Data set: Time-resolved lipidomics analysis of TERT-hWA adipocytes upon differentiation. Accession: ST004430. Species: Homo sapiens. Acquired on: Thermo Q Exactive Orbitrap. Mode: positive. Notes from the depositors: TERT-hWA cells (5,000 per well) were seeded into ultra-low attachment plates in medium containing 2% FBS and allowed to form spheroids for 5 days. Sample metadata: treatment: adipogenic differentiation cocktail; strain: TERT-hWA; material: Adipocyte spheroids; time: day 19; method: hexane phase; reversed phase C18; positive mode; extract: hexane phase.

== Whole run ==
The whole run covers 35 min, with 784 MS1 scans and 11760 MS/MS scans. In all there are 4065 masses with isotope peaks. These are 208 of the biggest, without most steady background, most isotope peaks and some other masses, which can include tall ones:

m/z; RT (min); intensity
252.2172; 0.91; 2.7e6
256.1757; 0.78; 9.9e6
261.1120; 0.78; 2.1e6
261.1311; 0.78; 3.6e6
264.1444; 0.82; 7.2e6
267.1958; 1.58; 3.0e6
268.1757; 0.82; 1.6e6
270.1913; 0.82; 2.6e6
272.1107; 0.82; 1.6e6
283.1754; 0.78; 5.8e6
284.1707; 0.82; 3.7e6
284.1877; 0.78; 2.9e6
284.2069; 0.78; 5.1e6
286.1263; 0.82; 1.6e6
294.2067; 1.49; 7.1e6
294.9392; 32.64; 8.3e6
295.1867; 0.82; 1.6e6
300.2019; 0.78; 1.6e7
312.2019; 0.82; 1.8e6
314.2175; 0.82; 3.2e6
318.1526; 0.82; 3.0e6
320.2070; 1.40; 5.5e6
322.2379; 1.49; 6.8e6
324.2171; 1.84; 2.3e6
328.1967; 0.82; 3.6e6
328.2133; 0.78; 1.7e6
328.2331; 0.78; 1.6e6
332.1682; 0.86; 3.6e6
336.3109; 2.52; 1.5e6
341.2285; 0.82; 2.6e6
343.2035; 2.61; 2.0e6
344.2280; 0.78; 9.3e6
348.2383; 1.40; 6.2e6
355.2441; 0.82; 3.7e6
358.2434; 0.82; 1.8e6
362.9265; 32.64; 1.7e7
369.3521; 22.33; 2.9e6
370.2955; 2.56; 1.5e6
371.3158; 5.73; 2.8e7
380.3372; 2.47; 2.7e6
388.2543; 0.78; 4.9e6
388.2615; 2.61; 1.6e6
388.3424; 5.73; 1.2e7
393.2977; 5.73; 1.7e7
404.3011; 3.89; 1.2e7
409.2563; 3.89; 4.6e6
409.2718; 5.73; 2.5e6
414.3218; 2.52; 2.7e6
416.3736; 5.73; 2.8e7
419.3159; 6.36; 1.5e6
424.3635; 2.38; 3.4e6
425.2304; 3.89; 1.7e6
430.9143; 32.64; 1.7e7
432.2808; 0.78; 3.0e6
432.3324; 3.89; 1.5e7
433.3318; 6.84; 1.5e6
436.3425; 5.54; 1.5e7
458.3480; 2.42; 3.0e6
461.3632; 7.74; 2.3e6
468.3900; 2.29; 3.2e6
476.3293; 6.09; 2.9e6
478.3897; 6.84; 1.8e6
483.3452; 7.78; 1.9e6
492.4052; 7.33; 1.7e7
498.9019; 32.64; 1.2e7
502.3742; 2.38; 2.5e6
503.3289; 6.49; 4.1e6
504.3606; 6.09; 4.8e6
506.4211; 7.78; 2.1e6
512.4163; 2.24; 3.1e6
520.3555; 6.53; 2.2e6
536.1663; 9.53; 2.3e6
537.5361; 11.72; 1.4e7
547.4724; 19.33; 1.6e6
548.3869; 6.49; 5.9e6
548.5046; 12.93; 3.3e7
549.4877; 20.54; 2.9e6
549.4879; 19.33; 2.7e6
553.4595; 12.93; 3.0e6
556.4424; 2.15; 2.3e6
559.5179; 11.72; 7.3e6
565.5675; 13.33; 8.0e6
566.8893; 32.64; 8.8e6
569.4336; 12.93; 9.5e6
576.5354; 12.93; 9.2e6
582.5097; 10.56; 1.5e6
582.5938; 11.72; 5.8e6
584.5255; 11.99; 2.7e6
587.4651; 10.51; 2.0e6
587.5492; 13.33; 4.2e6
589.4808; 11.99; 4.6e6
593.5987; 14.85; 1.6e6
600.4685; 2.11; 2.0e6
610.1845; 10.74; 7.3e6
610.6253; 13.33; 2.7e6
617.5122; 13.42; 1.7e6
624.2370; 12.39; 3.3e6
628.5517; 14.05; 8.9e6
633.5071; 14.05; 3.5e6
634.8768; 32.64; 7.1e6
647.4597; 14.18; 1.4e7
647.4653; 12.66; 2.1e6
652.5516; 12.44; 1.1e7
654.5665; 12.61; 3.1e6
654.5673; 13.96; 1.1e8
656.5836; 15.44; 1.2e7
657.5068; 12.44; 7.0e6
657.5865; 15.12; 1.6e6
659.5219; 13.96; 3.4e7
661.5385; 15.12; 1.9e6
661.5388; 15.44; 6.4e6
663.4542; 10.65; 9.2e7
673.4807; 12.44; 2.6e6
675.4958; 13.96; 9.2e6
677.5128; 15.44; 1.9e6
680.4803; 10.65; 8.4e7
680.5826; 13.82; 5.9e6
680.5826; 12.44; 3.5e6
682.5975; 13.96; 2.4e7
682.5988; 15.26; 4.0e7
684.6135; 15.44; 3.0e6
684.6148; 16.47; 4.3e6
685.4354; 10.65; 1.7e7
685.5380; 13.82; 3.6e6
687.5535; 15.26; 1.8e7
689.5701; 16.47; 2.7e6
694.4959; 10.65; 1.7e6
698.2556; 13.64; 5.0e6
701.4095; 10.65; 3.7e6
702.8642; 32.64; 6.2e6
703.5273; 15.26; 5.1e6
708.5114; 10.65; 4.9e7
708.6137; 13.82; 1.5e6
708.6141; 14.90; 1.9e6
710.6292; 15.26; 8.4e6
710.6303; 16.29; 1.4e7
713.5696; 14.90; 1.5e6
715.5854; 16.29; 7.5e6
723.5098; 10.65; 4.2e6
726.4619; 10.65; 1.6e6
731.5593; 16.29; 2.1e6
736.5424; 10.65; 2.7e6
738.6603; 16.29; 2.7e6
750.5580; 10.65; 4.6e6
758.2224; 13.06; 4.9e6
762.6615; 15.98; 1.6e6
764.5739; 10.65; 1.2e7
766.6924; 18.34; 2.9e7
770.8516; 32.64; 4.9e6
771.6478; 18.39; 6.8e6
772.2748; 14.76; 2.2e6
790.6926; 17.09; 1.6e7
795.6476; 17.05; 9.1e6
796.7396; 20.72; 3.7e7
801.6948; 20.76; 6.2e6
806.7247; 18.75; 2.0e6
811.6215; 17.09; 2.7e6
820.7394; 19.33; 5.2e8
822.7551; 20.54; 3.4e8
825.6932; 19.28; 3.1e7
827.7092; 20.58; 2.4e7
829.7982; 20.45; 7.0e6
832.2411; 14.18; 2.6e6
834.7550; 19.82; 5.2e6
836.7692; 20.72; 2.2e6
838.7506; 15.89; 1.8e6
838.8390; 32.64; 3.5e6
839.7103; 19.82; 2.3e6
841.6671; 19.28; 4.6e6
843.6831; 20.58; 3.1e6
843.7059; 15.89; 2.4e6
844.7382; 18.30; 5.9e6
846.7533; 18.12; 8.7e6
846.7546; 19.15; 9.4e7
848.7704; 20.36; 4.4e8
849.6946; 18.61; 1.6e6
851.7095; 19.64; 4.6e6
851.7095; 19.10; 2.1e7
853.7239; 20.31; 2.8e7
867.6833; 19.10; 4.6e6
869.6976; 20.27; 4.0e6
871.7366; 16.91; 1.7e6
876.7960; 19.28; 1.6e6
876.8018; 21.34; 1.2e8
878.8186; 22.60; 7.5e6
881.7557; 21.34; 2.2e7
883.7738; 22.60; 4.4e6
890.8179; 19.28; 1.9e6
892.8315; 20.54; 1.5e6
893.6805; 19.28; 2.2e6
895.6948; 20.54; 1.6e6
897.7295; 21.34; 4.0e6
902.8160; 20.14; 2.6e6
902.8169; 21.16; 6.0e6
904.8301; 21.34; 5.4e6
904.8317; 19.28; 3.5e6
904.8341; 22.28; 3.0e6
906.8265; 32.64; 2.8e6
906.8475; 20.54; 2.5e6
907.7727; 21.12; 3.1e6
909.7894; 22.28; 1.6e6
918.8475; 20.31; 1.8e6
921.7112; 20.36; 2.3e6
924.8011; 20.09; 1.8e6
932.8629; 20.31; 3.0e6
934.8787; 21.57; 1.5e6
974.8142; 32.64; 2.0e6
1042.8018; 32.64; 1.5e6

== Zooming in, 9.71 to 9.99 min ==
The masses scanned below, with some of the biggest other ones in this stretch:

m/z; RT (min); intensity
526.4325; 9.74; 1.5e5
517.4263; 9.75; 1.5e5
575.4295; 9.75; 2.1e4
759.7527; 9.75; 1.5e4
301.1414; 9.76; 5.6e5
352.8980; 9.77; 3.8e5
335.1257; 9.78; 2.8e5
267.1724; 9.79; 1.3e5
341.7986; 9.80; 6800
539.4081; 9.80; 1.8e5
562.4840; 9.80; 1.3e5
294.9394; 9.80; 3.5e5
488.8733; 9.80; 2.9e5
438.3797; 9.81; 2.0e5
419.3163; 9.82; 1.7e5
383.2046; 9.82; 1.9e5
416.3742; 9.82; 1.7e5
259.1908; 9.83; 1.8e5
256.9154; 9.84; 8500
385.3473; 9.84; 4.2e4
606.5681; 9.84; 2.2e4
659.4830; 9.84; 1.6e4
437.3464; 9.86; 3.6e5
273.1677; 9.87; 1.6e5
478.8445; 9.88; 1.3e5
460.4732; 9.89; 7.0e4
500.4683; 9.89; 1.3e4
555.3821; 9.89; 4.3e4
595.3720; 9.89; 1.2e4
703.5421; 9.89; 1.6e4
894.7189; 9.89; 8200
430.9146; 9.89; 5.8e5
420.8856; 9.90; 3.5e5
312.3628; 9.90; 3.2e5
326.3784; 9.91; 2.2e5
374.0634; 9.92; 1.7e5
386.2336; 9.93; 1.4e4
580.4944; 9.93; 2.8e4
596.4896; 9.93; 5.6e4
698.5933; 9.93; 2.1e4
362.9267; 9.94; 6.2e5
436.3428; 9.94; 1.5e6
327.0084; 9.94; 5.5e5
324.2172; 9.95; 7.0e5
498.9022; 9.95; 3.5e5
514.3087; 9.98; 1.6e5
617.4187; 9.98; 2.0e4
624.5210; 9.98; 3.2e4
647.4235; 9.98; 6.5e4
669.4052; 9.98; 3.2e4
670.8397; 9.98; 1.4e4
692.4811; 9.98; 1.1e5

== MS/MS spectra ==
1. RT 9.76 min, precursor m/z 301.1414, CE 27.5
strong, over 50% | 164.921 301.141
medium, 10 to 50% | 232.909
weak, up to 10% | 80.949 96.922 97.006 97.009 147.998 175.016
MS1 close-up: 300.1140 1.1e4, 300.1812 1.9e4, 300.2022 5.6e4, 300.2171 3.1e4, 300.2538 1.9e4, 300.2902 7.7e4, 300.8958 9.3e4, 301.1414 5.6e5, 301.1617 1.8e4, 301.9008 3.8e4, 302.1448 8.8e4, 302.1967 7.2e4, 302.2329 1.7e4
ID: Composition C16H22NaO4+; not identified further. This ion alone may not settle the call. Much of the strong signal is not assigned to this ion.

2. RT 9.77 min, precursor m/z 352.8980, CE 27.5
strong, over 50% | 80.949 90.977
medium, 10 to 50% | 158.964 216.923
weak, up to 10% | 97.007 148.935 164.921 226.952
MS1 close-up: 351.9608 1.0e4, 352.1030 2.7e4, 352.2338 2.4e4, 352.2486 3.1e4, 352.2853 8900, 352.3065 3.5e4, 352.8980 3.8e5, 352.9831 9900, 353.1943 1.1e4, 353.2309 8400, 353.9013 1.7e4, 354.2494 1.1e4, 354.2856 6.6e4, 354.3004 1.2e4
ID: Reads as inorganic or metal-containing ion. (p = 0.80)

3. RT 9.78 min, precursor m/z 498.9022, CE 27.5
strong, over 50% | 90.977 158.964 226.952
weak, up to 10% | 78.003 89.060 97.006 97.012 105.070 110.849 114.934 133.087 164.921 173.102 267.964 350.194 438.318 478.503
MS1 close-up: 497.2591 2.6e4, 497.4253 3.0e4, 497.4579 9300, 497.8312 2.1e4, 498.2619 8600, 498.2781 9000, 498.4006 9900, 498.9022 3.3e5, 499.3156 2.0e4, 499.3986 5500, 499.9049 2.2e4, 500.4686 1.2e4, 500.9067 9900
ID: Reads as salt cluster ion. (p = 0.96)

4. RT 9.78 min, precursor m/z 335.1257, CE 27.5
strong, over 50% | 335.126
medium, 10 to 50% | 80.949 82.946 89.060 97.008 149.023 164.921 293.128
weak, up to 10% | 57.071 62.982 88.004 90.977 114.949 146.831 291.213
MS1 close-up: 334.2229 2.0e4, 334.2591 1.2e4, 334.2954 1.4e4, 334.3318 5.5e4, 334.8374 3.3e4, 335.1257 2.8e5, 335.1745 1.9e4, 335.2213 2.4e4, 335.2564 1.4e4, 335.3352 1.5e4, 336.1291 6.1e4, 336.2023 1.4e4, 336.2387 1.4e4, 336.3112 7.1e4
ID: Composition C19H20NaO4+; not identified further. This ion alone may not settle the call.

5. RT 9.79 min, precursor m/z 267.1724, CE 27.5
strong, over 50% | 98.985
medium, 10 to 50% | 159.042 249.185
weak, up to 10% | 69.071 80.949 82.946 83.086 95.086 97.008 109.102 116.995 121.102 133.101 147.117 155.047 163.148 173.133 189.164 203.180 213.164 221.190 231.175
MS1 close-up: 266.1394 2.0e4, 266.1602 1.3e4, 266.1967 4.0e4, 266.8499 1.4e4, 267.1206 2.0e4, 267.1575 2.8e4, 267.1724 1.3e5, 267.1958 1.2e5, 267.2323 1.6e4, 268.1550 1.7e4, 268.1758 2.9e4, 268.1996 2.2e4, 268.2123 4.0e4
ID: [M+H]+ of C12H27O4P; a weak lead is Tributyl phosphate, CCCCOP(=O)(OCCCC)OCCCC or something close to it. (p = 0.70) The spectrum may be mixed.
Fragment ions:
69.071: C5H9+
98.985: H4O4P+
155.047: C4H12O4P+
163.148: C12H19+
Chance of each structure for C12H27O4P [M+H]+:
Tributyl phosphate, CCCCOP(=O)(OCCCC)OCCCC 37%
Triisobutyl phosphate, CC(C)COP(=O)(OCC(C)C)OCC(C)C 4%
not listed 59%

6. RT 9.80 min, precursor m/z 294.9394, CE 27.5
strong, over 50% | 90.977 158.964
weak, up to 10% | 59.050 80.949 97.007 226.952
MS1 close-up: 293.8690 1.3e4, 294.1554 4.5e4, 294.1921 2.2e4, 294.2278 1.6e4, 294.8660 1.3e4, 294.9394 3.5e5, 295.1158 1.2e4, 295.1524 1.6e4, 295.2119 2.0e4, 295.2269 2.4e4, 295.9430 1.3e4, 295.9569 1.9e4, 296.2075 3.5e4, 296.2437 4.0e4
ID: Reads as salt cluster ion. (p = 0.80)

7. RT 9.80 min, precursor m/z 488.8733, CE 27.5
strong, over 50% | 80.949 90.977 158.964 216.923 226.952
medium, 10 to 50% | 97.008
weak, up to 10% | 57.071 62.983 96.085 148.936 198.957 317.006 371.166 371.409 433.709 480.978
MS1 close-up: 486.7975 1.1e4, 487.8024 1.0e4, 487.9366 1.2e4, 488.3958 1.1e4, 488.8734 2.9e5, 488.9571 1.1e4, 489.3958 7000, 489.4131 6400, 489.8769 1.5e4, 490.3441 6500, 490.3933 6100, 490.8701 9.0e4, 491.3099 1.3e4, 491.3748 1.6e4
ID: Reads as inorganic or metal-containing ion. (p = 0.80)

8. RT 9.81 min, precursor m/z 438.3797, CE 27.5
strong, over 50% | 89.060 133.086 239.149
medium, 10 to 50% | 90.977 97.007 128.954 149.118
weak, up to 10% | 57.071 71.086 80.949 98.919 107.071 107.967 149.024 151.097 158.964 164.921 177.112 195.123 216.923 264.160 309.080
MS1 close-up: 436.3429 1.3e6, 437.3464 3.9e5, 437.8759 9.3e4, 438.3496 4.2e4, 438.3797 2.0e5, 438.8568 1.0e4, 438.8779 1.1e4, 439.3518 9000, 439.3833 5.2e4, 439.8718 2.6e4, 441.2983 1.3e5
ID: C23H52NO6+; most likely C23H48O6 as [M+NH4]+. No structure assigned. (p = 0.87).
Fragment ions:
57.071: C4H9+
71.086: C5H11+
107.071: C4H11O3+
149.118: C7H17O3+
151.097: C6H15O4+
195.123: C8H19O5+
239.149: C10H23O6+
Chance of each structure for C23H48O6 [M+NH4]+:
2-[2-[2-[2-(2-tridecoxyethoxy)ethoxy]ethoxy]ethoxy]ethanol, CCCCCCCCCCCCCOCCOCCOCCOCCOCCO 13%
CCCCCCCCCCCC(C)OCCOCCOCCOCCOCCO (in silico) 8%
CCCCCCCC(CCCCC)OCCOCCOCCOCCOCCO 3%
not listed 76%

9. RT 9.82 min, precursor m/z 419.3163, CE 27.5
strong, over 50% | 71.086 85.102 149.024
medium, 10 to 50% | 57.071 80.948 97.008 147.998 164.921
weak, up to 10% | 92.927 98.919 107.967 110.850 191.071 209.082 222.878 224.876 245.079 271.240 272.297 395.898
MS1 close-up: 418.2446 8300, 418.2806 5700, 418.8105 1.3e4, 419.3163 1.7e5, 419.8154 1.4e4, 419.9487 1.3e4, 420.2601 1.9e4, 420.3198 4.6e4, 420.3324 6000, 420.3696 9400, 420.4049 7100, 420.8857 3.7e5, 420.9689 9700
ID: Ion formula probably C26H43O4+. This ion alone may not settle the call. (p = 0.88).
Fragment ions:
57.071: C4H9+
71.086: C5H11+
85.102: C6H13+
149.024: C8H5O3+
191.071: C11H11O3+
209.082: C11H13O4+

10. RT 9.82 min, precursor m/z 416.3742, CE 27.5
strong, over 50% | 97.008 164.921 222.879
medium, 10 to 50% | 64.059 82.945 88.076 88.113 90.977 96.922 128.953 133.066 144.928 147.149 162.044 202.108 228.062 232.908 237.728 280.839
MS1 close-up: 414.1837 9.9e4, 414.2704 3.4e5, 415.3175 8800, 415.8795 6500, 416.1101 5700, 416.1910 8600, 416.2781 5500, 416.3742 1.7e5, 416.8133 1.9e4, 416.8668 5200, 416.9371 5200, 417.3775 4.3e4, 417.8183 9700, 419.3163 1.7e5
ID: Ion formula probably C24H50NO4+. This scan alone may not settle the call. Much of the strong signal is not assigned to this ion.

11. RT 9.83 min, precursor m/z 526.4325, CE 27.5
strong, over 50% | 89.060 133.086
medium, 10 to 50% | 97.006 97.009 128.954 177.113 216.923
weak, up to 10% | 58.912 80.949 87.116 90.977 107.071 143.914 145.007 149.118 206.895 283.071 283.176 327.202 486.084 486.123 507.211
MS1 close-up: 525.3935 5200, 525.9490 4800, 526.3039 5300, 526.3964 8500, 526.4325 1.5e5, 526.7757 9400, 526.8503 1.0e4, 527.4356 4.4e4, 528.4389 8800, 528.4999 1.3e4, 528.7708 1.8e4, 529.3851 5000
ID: C27H60NO8+; most likely C27H56O8 as [M+NH4]+. No structure assigned. (p = 0.89).
Fragment ions:
107.071: C4H11O3+
149.118: C7H17O3+
283.176: C12H27O7+
327.202: C14H31O8+
Chance of each structure for C27H56O8 [M+NH4]+:
CCCCCCCCCCCCCOCCOCCOCCOCCOCCOCCOCCO 27%
CC(C)CCCCCCCCCCOCCOCCOCCOCCOCCOCCOCCO 7%
CCCCCCCCCCCC(C)OCCOCCOCCOCCOCCOCCOCCO (in silico) 4%
not listed 62%

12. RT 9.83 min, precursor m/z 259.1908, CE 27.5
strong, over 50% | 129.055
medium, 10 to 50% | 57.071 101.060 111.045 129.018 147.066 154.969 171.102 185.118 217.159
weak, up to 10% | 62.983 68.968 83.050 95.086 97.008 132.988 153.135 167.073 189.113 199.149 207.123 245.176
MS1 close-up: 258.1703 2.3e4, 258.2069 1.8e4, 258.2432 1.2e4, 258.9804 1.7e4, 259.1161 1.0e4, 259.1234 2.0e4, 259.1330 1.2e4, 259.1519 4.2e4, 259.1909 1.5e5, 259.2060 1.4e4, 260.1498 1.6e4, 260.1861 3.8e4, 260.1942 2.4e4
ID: C14H27O4+; most likely C14H26O4 as [M+H]+. No structure assigned. (p = 0.98).
Fragment ions:
57.071: C4H9+
83.050: C5H7O+
101.060: C5H9O2+
111.045: C6H7O2+
129.055: C6H9O3+
147.066: C6H11O4+
171.102: C9H15O3+ loss of C5H12O
185.118: C10H17O3+ loss of C4H10O
189.113: C9H17O4+ loss of C5H10
245.176: C13H25O4+ loss of CH2

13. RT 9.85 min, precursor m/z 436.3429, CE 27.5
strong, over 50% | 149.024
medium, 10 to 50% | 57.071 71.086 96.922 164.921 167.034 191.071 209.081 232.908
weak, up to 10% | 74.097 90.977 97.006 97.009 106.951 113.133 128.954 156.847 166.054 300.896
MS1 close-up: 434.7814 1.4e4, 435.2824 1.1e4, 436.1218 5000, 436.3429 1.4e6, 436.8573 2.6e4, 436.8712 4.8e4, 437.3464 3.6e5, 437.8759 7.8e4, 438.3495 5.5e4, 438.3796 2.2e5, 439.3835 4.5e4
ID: [M+NH4]+ of C26H42O4; a weak lead is Diisononyl phthalate, CC(C)CCCCCCOC(=O)c1ccccc1C(=O)OCCCCCCC(C)C or something close to it. (p = 0.68). Likely class: Benzene and substituted derivatives.
Fragment ions:
57.071: C4H9+
71.086: C5H11+
149.024: C8H5O3+
167.034: C8H7O4+
191.071: C11H11O3+
209.081: C11H13O4+
Chance of each structure for C26H42O4 [M+NH4]+:
Diisononyl phthalate, CC(C)CCCCCCOC(=O)c1ccccc1C(=O)OCCCCCCC(C)C 27%
3-O-pentadecyl 1-O-propyl benzene-1,3-dicarboxylate, CCCCCCCCCCCCCCCOC(=O)c1cccc(C(=O)OCCC)c1 3%
Dinonyl phthalate, CCCCCCCCCOC(=O)c1ccccc1C(=O)OCCCCCCCCC 3%
Octyl decyl phthalate, CCCCCCCCCCOC(=O)c1ccccc1C(=O)OCCCCCCCC 3%
not listed 64%

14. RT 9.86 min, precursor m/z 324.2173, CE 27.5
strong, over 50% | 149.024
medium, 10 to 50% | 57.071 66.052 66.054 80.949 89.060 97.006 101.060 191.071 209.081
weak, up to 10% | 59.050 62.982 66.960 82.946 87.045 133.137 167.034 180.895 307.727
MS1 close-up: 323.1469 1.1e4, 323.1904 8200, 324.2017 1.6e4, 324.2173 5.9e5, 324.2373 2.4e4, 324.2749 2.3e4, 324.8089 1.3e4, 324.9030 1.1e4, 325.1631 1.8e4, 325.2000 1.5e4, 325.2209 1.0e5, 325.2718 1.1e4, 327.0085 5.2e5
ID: Ion formula probably C18H30NO4+. (p = 0.84).
Fragment ions:
57.071: C4H9+
59.050: C3H7O+
87.045: C4H7O2+
101.060: C5H9O2+
149.024: C8H5O3+
167.034: C8H7O4+
209.081: C11H13O4+
Chance of each structure for C18H26O4 [M+NH4]+:
4-O-heptyl 1-O-propyl benzene-1,4-dicarboxylate, CCCCCCCOC(=O)c1ccc(C(=O)OCCC)cc1 7%
CCCOC(=O)c1ccccc1C(=O)OC(C(C)C)C(C)C 4%
not listed 89%

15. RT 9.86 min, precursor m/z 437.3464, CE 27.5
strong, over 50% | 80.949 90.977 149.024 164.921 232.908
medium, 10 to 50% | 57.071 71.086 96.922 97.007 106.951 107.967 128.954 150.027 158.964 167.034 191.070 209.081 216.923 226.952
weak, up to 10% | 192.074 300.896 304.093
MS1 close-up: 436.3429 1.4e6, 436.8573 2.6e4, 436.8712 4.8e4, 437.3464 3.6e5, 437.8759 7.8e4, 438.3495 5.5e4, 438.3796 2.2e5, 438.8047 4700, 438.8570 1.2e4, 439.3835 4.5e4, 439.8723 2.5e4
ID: Composition C26H46NO4+; not identified further. What was isolated is the M+1 isotope of that ion.

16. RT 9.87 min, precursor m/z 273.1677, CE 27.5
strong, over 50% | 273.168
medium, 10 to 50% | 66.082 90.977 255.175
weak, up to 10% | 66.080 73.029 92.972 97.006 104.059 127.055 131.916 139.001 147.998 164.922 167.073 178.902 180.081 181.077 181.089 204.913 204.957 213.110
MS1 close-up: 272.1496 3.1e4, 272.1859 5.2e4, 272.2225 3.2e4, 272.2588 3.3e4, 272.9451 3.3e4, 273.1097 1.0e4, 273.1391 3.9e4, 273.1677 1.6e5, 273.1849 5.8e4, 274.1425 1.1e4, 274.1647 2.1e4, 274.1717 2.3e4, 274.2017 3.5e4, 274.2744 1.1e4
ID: Composition C12H26NaO5+; not identified further. This ion alone may not settle the call. The spectrum may be mixed.

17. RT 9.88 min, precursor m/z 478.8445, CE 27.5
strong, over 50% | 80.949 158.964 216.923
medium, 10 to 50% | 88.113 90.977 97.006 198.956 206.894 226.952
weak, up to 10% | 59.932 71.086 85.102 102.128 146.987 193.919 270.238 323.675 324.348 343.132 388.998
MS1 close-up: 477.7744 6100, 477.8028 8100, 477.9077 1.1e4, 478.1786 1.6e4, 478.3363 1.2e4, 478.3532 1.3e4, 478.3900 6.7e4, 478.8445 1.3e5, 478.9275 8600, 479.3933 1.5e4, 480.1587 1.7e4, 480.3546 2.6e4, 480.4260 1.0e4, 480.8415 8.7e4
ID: Reads as inorganic or metal-containing ion. (p = 0.80)

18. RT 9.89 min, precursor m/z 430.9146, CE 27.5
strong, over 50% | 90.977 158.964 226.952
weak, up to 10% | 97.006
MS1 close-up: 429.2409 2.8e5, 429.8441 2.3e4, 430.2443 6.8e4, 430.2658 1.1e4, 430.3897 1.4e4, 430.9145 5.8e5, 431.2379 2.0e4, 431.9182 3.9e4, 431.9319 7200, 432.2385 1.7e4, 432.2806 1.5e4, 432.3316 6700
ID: Reads as salt cluster ion. (p = 0.84)

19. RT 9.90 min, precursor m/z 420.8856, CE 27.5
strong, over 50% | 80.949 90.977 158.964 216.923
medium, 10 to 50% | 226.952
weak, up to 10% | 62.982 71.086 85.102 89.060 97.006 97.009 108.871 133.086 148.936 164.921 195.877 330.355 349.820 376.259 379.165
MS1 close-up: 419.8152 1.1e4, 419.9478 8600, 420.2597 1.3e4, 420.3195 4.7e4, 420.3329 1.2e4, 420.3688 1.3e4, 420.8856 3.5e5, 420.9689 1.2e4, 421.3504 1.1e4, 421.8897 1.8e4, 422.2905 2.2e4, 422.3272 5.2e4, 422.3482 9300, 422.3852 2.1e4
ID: Reads as inorganic or metal-containing ion. (p = 0.80)

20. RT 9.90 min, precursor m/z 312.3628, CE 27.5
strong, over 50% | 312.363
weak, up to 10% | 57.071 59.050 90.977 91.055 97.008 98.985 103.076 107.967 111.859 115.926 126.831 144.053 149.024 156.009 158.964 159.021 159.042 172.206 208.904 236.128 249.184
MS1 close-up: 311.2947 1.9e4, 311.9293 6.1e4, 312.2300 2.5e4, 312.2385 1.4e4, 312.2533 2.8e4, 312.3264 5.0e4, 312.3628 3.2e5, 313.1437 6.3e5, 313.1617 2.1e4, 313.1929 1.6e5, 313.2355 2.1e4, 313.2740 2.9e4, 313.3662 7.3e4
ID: By mass alone: 172.206 C11H26N+, 103.076 C5H11O2+, 91.055 C7H7+. Often a marker: 91.055 (benzyl or tropylium); isomers are possible. No confident formula. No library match.

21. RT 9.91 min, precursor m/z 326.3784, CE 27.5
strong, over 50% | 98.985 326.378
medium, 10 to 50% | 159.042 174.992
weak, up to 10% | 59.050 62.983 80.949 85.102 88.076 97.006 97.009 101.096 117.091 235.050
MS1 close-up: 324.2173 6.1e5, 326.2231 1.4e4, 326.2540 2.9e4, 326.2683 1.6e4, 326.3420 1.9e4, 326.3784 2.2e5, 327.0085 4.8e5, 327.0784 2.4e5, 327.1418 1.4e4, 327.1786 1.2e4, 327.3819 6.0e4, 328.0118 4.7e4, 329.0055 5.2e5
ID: Ion formula probably C22H48N+. This spectrum alone may not be enough to confirm it.

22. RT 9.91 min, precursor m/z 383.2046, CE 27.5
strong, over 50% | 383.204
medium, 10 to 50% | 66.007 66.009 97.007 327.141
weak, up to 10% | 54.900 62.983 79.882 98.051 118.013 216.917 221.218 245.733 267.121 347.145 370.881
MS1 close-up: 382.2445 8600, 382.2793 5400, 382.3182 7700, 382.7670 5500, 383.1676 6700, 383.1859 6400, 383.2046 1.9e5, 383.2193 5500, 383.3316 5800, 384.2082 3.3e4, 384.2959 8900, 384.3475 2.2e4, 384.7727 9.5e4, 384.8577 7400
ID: Composition C18H32NaO7+; not identified further. This scan alone may not settle the call.

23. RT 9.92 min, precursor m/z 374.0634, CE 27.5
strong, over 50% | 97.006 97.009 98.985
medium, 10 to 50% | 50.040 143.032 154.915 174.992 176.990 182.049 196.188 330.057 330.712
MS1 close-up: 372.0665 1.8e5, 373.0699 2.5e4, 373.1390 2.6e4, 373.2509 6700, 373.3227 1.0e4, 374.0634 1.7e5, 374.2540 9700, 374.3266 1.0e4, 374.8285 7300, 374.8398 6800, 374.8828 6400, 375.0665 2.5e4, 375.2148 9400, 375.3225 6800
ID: Reads as inorganic or metal-containing ion. This scan alone may not settle the call. (p = 0.78)

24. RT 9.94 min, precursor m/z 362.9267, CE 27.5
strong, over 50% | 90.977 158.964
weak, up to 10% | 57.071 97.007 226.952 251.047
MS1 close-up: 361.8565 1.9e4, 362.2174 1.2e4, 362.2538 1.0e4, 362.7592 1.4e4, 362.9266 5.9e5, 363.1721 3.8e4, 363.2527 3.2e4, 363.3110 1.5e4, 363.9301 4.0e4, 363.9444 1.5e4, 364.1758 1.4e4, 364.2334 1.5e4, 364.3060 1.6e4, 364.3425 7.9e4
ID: Reads as salt cluster ion. (p = 0.94)

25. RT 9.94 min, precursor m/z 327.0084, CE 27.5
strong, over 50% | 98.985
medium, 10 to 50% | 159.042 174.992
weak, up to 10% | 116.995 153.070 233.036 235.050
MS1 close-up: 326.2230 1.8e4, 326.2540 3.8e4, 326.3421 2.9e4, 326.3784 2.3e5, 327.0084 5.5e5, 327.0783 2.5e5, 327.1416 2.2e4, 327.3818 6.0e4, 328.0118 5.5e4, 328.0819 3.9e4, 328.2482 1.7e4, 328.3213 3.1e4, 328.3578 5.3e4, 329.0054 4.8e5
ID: Ion formula probably C9H19Cl3O4P+.

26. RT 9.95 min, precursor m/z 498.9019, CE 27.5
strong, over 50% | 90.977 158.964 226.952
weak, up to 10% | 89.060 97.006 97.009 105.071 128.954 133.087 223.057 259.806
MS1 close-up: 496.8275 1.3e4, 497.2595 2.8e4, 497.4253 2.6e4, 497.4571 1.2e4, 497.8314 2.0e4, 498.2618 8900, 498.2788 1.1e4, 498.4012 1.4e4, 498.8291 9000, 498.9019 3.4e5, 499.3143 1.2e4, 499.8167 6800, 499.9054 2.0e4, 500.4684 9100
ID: Reads as salt cluster ion. (p = 0.96)

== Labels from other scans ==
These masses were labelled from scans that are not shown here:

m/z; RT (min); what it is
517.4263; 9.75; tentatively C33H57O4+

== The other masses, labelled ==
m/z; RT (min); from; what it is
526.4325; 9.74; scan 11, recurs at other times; probably C27H56O8 [M+NH4]+ (perhaps background, or a peak's tail)
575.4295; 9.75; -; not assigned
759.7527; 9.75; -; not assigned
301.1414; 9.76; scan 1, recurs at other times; probably C16H22NaO4+ (the spectrum may be mixed) (perhaps background, or a peak's tail)
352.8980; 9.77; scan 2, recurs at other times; probably an inorganic or metal-containing ion (perhaps background, or a peak's tail)
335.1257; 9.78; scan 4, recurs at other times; probably C19H20NaO4+ (perhaps background, or a peak's tail)
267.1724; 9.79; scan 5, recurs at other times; tentatively Tributyl phosphate or an isomer, C12H27O4P [M+H]+ (the spectrum may be mixed), usually a lab contaminant (perhaps background, or a peak's tail)
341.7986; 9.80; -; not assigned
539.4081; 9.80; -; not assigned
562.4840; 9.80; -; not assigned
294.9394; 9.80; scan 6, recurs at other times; probably a salt cluster ion (perhaps background, or a peak's tail)
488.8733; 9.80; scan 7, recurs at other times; probably an inorganic or metal-containing ion (perhaps background, or a peak's tail)
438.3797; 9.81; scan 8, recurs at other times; probably C23H48O6 [M+NH4]+ (perhaps background, or a peak's tail)
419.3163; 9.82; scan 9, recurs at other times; tentatively C26H43O4+ (perhaps background, or a peak's tail)
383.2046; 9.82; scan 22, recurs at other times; probably C18H32NaO7+ (perhaps background, or a peak's tail)
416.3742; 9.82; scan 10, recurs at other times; tentatively C24H50NO4+ (the spectrum may be mixed) (perhaps background, or a peak's tail)
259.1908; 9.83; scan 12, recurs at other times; probably C14H26O4 [M+H]+ (perhaps background, or a peak's tail)
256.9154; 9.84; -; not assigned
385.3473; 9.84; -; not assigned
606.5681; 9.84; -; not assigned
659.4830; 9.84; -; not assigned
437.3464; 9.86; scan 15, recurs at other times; perhaps an isotope peak of C26H46NO4+ (perhaps background, or a peak's tail)
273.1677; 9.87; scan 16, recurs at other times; probably C12H26NaO5+ (the spectrum may be mixed) (perhaps background, or a peak's tail)
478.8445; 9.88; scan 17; probably an inorganic or metal-containing ion
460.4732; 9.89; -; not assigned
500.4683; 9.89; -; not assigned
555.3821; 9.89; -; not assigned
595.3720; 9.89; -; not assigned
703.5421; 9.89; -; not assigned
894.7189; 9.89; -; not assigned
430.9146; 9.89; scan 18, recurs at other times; probably a salt cluster ion (perhaps background, or a peak's tail)
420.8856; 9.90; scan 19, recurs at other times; probably an inorganic or metal-containing ion (perhaps background, or a peak's tail)
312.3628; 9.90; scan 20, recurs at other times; not assigned (perhaps background, or a peak's tail)
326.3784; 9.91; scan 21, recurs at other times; tentatively C22H48N+ (perhaps background, or a peak's tail)
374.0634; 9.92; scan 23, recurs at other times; probably an inorganic or metal-containing ion (perhaps background, or a peak's tail)
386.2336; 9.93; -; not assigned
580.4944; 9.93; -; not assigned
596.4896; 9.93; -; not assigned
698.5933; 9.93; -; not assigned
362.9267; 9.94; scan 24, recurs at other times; probably a salt cluster ion (perhaps background, or a peak's tail)
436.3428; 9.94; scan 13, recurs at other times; tentatively Diisononyl phthalate or an isomer, C26H42O4 [M+NH4]+, usually a lab contaminant (perhaps background, or a peak's tail)
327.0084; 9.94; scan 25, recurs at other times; tentatively C9H19Cl3O4P+ (perhaps background, or a peak's tail)
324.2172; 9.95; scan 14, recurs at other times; tentatively C18H30NO4+ (perhaps background, or a peak's tail)
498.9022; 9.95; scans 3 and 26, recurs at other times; probably a salt cluster ion (perhaps background, or a peak's tail)
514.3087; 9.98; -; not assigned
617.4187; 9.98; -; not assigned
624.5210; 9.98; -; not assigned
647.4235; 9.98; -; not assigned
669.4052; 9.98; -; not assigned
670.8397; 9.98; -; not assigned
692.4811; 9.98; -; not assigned